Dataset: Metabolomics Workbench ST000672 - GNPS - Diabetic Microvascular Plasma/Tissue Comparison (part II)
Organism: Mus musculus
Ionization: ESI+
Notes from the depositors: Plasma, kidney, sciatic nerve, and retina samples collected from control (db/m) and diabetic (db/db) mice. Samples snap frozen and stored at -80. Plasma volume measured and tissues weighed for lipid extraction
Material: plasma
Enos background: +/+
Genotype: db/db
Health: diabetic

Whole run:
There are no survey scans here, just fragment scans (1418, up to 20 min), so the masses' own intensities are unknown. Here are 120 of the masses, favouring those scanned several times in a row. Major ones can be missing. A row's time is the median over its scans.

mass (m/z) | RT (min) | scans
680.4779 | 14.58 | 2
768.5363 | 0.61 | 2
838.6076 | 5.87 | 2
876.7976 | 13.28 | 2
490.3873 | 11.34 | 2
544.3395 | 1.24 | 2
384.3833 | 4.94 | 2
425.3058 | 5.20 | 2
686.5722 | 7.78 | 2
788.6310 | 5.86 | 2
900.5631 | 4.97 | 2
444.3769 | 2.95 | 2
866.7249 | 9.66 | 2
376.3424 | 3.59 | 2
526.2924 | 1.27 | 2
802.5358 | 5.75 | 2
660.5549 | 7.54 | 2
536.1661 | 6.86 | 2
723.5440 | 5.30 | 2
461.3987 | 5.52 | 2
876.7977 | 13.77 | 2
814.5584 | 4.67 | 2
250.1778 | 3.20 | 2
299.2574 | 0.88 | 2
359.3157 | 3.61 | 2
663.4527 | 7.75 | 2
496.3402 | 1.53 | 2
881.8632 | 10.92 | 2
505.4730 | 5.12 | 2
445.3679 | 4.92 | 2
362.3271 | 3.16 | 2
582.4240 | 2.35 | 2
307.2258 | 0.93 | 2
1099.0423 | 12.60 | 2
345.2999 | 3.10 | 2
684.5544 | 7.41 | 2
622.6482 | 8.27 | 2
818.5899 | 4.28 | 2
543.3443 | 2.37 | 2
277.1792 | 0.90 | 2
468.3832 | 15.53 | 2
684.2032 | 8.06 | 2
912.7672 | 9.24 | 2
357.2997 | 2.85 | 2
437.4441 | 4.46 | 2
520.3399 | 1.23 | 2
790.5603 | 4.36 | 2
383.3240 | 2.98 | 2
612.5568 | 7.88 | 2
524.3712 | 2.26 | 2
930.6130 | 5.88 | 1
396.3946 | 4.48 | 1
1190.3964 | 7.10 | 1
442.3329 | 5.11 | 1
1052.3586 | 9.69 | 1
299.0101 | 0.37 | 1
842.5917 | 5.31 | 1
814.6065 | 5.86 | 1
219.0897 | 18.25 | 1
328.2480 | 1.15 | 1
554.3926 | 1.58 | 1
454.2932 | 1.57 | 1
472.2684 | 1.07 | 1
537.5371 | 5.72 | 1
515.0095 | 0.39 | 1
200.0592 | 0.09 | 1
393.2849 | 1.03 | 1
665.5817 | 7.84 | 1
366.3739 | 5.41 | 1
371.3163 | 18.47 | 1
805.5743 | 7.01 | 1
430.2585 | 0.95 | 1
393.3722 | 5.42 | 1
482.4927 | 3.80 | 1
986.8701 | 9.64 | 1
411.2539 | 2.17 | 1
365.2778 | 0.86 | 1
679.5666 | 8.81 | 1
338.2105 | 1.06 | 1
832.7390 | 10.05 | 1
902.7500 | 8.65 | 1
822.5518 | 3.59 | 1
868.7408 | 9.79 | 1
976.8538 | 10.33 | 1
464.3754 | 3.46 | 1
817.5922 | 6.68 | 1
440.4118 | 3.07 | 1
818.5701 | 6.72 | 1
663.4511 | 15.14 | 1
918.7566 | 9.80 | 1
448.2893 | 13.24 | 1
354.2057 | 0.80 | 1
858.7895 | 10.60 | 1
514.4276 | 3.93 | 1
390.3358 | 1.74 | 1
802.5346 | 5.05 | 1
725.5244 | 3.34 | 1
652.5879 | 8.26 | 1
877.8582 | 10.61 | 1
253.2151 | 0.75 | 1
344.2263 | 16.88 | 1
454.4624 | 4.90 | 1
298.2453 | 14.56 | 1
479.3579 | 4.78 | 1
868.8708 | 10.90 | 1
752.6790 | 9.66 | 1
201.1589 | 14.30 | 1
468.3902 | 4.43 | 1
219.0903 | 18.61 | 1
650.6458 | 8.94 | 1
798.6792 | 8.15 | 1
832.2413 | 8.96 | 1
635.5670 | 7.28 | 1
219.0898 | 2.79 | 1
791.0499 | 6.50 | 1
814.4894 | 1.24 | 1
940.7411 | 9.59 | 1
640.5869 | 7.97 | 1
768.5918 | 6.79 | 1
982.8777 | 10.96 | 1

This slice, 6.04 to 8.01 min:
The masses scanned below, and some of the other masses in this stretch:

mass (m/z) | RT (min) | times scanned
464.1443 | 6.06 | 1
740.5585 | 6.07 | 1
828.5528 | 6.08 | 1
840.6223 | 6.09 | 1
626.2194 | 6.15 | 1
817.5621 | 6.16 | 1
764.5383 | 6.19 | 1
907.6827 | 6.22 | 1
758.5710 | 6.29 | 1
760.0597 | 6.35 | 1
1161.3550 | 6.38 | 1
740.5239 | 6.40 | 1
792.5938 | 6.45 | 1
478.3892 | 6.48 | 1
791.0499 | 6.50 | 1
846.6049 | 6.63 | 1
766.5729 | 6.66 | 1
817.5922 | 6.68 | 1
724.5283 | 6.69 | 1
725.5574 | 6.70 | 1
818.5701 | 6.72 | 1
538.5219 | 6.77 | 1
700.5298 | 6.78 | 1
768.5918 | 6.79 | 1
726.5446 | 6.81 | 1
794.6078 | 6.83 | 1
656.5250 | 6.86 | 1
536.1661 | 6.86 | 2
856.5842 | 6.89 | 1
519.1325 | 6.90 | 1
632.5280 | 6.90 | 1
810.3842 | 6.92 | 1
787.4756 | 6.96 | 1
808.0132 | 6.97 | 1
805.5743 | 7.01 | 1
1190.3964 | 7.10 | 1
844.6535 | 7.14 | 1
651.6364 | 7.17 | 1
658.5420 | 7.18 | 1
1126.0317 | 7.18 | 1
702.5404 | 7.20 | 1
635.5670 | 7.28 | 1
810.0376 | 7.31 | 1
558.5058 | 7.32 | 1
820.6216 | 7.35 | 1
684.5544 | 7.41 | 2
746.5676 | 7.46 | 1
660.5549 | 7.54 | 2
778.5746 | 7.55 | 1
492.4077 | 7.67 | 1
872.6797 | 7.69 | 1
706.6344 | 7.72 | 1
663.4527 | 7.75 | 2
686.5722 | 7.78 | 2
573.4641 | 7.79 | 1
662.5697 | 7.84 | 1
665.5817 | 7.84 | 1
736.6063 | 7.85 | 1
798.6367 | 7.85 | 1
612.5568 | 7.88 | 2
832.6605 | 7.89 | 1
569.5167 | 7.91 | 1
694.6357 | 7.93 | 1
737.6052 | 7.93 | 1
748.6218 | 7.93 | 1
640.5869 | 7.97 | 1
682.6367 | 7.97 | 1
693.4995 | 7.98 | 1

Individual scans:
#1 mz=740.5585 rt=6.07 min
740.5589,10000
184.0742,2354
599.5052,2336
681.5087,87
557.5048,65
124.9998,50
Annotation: Lipid: PC O-34:4 (C42H78NO7P, [M+H]+).
Peaks: 184.0742 C5H15NO4P+; 599.5052 C39H67O4+; 740.5589 precursor

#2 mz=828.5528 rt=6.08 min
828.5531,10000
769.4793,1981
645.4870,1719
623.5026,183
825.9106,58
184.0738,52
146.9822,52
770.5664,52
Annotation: C46H80NNaO8P+; most likely C46H80NO8P as [M+Na]+. No structure assigned. (p = 0.92). Class: Glycerophospholipids.
Peaks: 769.4793 C43H71NaO8P+; 828.5531 precursor

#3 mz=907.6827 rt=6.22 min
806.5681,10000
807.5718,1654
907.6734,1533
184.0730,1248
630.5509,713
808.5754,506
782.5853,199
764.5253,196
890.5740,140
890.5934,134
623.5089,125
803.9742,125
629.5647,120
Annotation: A weak lead: Hex2Cer 36:1;O2, C48H91NO13, [M+NH4]+. (p = 0.61).
Peaks: 806.5681 C42H80NO13+

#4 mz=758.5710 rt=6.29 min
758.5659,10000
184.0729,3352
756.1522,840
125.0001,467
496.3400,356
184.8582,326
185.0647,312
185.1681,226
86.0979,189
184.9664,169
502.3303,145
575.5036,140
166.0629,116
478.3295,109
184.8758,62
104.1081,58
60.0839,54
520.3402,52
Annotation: [M+H]+ of PC 34:2, C42H80NO8P (rule-based lipid annotation).
Peaks: 125.0001 C2H6O4P+; 184.0729 C5H15NO4P+; 496.3400 C24H51NO7P+; 502.3303 C26H49NO6P+; 575.5036 C37H67O4+; 758.5659 precursor

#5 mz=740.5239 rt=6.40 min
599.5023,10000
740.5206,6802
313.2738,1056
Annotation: Ion formula C41H75NO8P+; adduct and structure open. (p = 1.00).
Peaks: 313.2738 C19H37O3+; 599.5023 C39H67O4+; 740.5206 precursor

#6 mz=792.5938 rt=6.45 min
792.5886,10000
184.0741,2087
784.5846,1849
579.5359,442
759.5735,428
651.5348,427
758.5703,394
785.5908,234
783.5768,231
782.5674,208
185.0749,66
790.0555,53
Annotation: Level 3: PC O-38:6 | C46H82NO7P | [M+H]+. Only the total of carbons and double bonds is known.
Peaks: 184.0741 C5H15NO4P+; 579.5359 C37H71O4+; 792.5886 precursor

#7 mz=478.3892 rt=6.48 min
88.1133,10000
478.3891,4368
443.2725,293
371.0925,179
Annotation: Best ion formula, uncertain: C29H52NO4+. (p = 0.55).
Peaks: 88.1133 C5H14N+; 478.3891 precursor

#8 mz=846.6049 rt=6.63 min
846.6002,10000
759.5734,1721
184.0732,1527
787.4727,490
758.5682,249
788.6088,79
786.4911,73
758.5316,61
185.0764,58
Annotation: Level 4: C49H85NO8P+.
Peaks: 184.0732 C5H15NO4P+; 846.6002 precursor

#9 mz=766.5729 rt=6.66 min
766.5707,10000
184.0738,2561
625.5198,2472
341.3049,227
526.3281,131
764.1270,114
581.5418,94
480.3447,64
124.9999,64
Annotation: Level 3: PC O-36:5 | C44H80NO7P | [M+H]+.
Peaks: 184.0738 C5H15NO4P+; 341.3049 C21H41O3+; 526.3281 C28H49NO6P+; 766.5707 precursor

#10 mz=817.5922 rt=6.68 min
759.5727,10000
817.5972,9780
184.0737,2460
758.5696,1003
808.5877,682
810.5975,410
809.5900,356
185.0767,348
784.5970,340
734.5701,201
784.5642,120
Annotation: A weak lead: PC O-40:8, C48H82NO7P, [M+H]+. The selected precursor is its M+1 isotope peak. (p = 0.67)

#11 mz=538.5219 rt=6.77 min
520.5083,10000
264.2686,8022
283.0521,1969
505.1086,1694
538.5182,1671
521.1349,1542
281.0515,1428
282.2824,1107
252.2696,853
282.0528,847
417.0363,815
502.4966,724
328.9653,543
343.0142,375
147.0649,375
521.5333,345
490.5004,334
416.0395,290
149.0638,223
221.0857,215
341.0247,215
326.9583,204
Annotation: Cer 18:1;O2/16:0, C34H67NO3, [M+H]+; ceramide by its class-specific fragments. Double-bond positions are not determined.
Peaks: 252.2696 C17H34N+; 264.2686 C18H34N+; 502.4966 C34H64NO+; 520.5083 C34H66NO2+; 538.5182 precursor

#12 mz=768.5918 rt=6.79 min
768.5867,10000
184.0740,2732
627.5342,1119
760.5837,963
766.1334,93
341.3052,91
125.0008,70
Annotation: Level 3: PC O-36:4 | C44H82NO7P | [M+H]+. Only the total of carbons and double bonds is known.
Peaks: 184.0740 C5H15NO4P+; 627.5342 C41H71O4+; 768.5867 precursor

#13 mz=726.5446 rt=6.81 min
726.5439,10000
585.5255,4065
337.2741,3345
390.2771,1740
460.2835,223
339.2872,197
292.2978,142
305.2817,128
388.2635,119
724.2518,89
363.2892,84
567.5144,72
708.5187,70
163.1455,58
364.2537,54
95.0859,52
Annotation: Lipid PE O-36:4 (C41H76NO7P, [M+H]+); chains and positions are not fixed. (p = 0.99).
Peaks: 337.2741 C21H37O3+; 390.2771 C20H41NO4P+; 460.2835 C23H43NO6P+; 585.5255 C39H69O3+; 726.5439 precursor

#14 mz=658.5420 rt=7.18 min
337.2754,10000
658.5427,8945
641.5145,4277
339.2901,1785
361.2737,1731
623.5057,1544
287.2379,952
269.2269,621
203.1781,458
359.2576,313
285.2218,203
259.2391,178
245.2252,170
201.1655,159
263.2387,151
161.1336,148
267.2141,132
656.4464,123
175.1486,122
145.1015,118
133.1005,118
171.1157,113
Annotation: Lipid: DG 18:2_20:4 (C41H68O5, [M+NH4]+).
Peaks: 269.2269 C20H29+; 287.2379 C20H31O+; 337.2754 C21H37O3+; 339.2901 C21H39O3+; 361.2737 C23H37O3+; 623.5057 C41H67O4+; 641.5145 C41H69O5+; 658.5427 precursor

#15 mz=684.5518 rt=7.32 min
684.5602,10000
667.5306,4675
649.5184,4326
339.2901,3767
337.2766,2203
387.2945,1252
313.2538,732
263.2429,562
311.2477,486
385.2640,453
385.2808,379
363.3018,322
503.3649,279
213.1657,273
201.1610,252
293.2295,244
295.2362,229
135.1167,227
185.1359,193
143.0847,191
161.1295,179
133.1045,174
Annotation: Ion formula C43H74NO5+; adduct and structure open. (p = 1.00).
Peaks: 135.1167 C10H15+; 313.2538 C22H33O+; 339.2901 C21H39O3+; 649.5184 C43H69O4+; 667.5306 C43H71O5+; 684.5602 precursor

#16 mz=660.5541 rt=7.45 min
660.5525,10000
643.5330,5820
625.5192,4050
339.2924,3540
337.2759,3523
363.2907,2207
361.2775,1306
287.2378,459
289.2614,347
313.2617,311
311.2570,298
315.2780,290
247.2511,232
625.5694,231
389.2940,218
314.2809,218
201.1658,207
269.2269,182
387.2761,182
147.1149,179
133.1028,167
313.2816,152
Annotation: Precursor ion composition C41H74NO5+; no structure assigned.
Peaks: 287.2378 C20H31O+; 311.2570 C19H35O3+; 337.2759 C21H37O3+; 361.2775 C26H35N+•; 363.2907 C23H39O3+; 625.5192 C41H69O4+; 643.5330 C41H71O5+; 660.5525 precursor

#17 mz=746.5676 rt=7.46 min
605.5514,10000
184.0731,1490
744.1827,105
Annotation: Ion formula C41H81NO8P+; adduct and structure open. (p = 0.96). Class: Glycerophospholipids.
Peaks: 184.0731 C5H15NO4P+; 605.5514 C39H73O4+

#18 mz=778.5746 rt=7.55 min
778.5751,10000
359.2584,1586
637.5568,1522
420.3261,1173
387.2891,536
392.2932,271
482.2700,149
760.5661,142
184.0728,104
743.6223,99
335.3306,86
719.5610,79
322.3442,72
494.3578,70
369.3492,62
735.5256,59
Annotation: Ion formula C45H81NO7P+; adduct and structure open. (p = 0.92).
Peaks: 184.0728 C5H15NO4P+; 335.3306 C23H43O+; 359.2584 C23H35O3+; 387.2891 C25H39O3+; 392.2932 C20H43NO4P+; 482.2700 C25H41NO6P+; 637.5568 C43H73O3+; 760.5661 C45H79NO6P+; 778.5751 precursor

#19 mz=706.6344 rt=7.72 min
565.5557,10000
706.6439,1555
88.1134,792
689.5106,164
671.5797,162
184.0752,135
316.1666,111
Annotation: Candidate ion formulas, none certain: C44H84NO5+, score 0.54. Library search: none.

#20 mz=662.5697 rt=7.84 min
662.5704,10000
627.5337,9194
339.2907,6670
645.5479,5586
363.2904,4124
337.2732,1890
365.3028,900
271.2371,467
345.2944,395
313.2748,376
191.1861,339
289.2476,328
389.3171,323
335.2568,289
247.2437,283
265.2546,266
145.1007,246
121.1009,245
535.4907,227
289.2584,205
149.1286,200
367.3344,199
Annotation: DG 18:1_20:3, C41H72O5, [M+NH4]+; diacylglycerol by its class-specific fragments.
Peaks: 313.2748 C19H37O3+; 337.2732 C21H37O3+; 339.2907 C21H39O3+; 363.2904 C23H39O3+; 627.5337 C41H71O4+; 645.5479 C41H73O5+; 662.5704 precursor

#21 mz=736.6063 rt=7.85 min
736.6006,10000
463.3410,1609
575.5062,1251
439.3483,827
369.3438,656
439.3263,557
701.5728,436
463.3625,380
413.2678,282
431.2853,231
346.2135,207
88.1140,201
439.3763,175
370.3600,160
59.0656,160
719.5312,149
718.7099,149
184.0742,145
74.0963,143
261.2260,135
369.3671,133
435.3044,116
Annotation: Mass differences fit H2O + NH3 to 701.5728. Fragments with one fitting formula: 74.0963 C4H12N+. Formula: undetermined. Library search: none.

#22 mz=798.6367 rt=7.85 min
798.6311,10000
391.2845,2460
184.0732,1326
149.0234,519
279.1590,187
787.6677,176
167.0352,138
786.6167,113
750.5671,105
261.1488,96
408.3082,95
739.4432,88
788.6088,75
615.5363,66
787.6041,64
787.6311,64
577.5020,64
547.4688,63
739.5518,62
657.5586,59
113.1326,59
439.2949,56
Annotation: ether phosphatidylcholine; PC O-38:3; C46H88NO7P; [M+H]+.
Peaks: 149.0234 C8H5O3+; 167.0352 C8H7O4+; 184.0732 C5H15NO4P+; 279.1590 C16H23O4+; 391.2845 C24H39O4+; 798.6311 precursor

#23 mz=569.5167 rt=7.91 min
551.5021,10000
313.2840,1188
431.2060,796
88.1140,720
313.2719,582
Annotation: Best ion formula, uncertain: C35H69O5+.
Peaks: 551.5021 C35H67O4+

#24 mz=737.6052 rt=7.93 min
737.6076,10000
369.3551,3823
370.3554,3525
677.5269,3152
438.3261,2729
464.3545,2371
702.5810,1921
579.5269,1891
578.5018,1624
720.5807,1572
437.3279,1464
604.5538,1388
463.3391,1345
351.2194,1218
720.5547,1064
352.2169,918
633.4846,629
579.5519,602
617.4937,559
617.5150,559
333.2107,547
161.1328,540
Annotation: Mass differences fit NH3 to 720.5807. Fragments with one fitting formula: 161.1328 C12H17+. Formula: undetermined. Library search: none.

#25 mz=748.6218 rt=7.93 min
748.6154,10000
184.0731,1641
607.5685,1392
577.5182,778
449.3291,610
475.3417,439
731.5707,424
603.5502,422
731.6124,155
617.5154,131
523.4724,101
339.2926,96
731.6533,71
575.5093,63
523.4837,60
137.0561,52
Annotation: ether phosphatidylcholine; PC O-34:0; C42H86NO7P; [M+H]+.
Peaks: 184.0731 C5H15NO4P+; 523.4724 C33H63O4+; 603.5502 C36H76O4P+; 607.5685 C39H75O4+; 748.6154 precursor

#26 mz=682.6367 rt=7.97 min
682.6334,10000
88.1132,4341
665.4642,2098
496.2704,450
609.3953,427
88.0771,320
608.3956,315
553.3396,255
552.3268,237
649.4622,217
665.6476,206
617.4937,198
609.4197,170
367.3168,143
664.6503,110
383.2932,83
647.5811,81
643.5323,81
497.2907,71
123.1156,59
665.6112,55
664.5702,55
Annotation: C42H84NO5+; most likely C42H83NO5 as [M+H]+. No structure assigned. (p = 0.94).
Peaks: 88.1132 C5H14N+; 682.6334 precursor

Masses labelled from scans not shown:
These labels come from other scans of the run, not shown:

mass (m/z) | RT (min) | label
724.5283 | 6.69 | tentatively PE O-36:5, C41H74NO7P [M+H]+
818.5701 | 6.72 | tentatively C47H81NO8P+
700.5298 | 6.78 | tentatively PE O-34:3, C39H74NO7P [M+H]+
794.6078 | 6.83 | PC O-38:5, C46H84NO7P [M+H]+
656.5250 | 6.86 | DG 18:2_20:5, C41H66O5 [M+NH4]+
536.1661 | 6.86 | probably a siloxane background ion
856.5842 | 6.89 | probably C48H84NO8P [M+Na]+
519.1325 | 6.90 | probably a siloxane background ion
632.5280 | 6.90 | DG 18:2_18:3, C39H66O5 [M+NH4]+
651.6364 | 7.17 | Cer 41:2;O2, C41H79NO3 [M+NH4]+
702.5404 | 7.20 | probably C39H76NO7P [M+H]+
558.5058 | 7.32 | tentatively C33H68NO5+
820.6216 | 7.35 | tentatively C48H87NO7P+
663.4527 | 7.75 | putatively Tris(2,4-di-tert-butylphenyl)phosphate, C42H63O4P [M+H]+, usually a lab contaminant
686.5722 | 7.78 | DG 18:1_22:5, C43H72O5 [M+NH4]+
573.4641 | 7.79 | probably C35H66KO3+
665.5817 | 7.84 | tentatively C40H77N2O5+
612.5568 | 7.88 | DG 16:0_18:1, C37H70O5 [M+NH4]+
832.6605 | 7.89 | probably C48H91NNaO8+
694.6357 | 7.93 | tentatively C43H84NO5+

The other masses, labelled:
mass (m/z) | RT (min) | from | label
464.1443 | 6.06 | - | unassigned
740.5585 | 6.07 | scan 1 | PC O-34:4, C42H78NO7P [M+H]+
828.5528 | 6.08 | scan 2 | probably C46H80NO8P [M+Na]+
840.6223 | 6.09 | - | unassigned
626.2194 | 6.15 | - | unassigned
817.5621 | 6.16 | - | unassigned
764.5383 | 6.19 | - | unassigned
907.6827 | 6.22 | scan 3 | tentatively Hex2Cer 36:1;O2, C48H91NO13 [M+NH4]+
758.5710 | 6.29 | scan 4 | PC 34:2, C42H80NO8P [M+H]+
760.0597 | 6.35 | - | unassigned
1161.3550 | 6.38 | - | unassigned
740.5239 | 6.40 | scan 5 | C41H75NO8P+
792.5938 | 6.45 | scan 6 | PC O-38:6, C46H82NO7P [M+H]+
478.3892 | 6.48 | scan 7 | tentatively C29H52NO4+
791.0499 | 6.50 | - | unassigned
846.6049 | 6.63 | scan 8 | C49H85NO8P+
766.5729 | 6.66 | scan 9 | PC O-36:5, C44H80NO7P [M+H]+
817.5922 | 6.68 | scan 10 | perhaps an isotope peak of C48H83NO7P+
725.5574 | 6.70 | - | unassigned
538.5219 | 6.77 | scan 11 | Cer 18:1;O2/16:0, C34H67NO3 [M+H]+
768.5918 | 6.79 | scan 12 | PC O-36:4, C44H82NO7P [M+H]+
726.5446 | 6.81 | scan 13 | PE O-36:4, C41H76NO7P [M+H]+
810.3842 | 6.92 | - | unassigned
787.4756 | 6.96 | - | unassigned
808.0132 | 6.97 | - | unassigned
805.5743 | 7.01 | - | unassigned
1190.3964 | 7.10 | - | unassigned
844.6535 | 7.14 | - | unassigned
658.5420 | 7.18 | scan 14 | DG 18:2_20:4, C41H68O5 [M+NH4]+
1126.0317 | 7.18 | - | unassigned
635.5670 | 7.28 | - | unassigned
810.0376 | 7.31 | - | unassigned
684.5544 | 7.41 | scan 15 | C43H74NO5+
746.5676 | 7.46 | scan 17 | C41H81NO8P+
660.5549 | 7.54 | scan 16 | C41H74NO5+
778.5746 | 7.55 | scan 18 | C45H81NO7P+
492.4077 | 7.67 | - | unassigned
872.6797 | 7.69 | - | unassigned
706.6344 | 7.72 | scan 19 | unassigned
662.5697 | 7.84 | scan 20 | DG 18:1_20:3, C41H72O5 [M+NH4]+
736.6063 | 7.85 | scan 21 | unassigned
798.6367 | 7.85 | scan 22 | PC O-38:3, C46H88NO7P [M+H]+
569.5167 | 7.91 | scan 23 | tentatively C35H69O5+
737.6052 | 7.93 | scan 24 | unassigned
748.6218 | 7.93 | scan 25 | PC O-34:0, C42H86NO7P [M+H]+
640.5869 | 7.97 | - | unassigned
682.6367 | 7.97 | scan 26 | probably C42H83NO5 [M+H]+
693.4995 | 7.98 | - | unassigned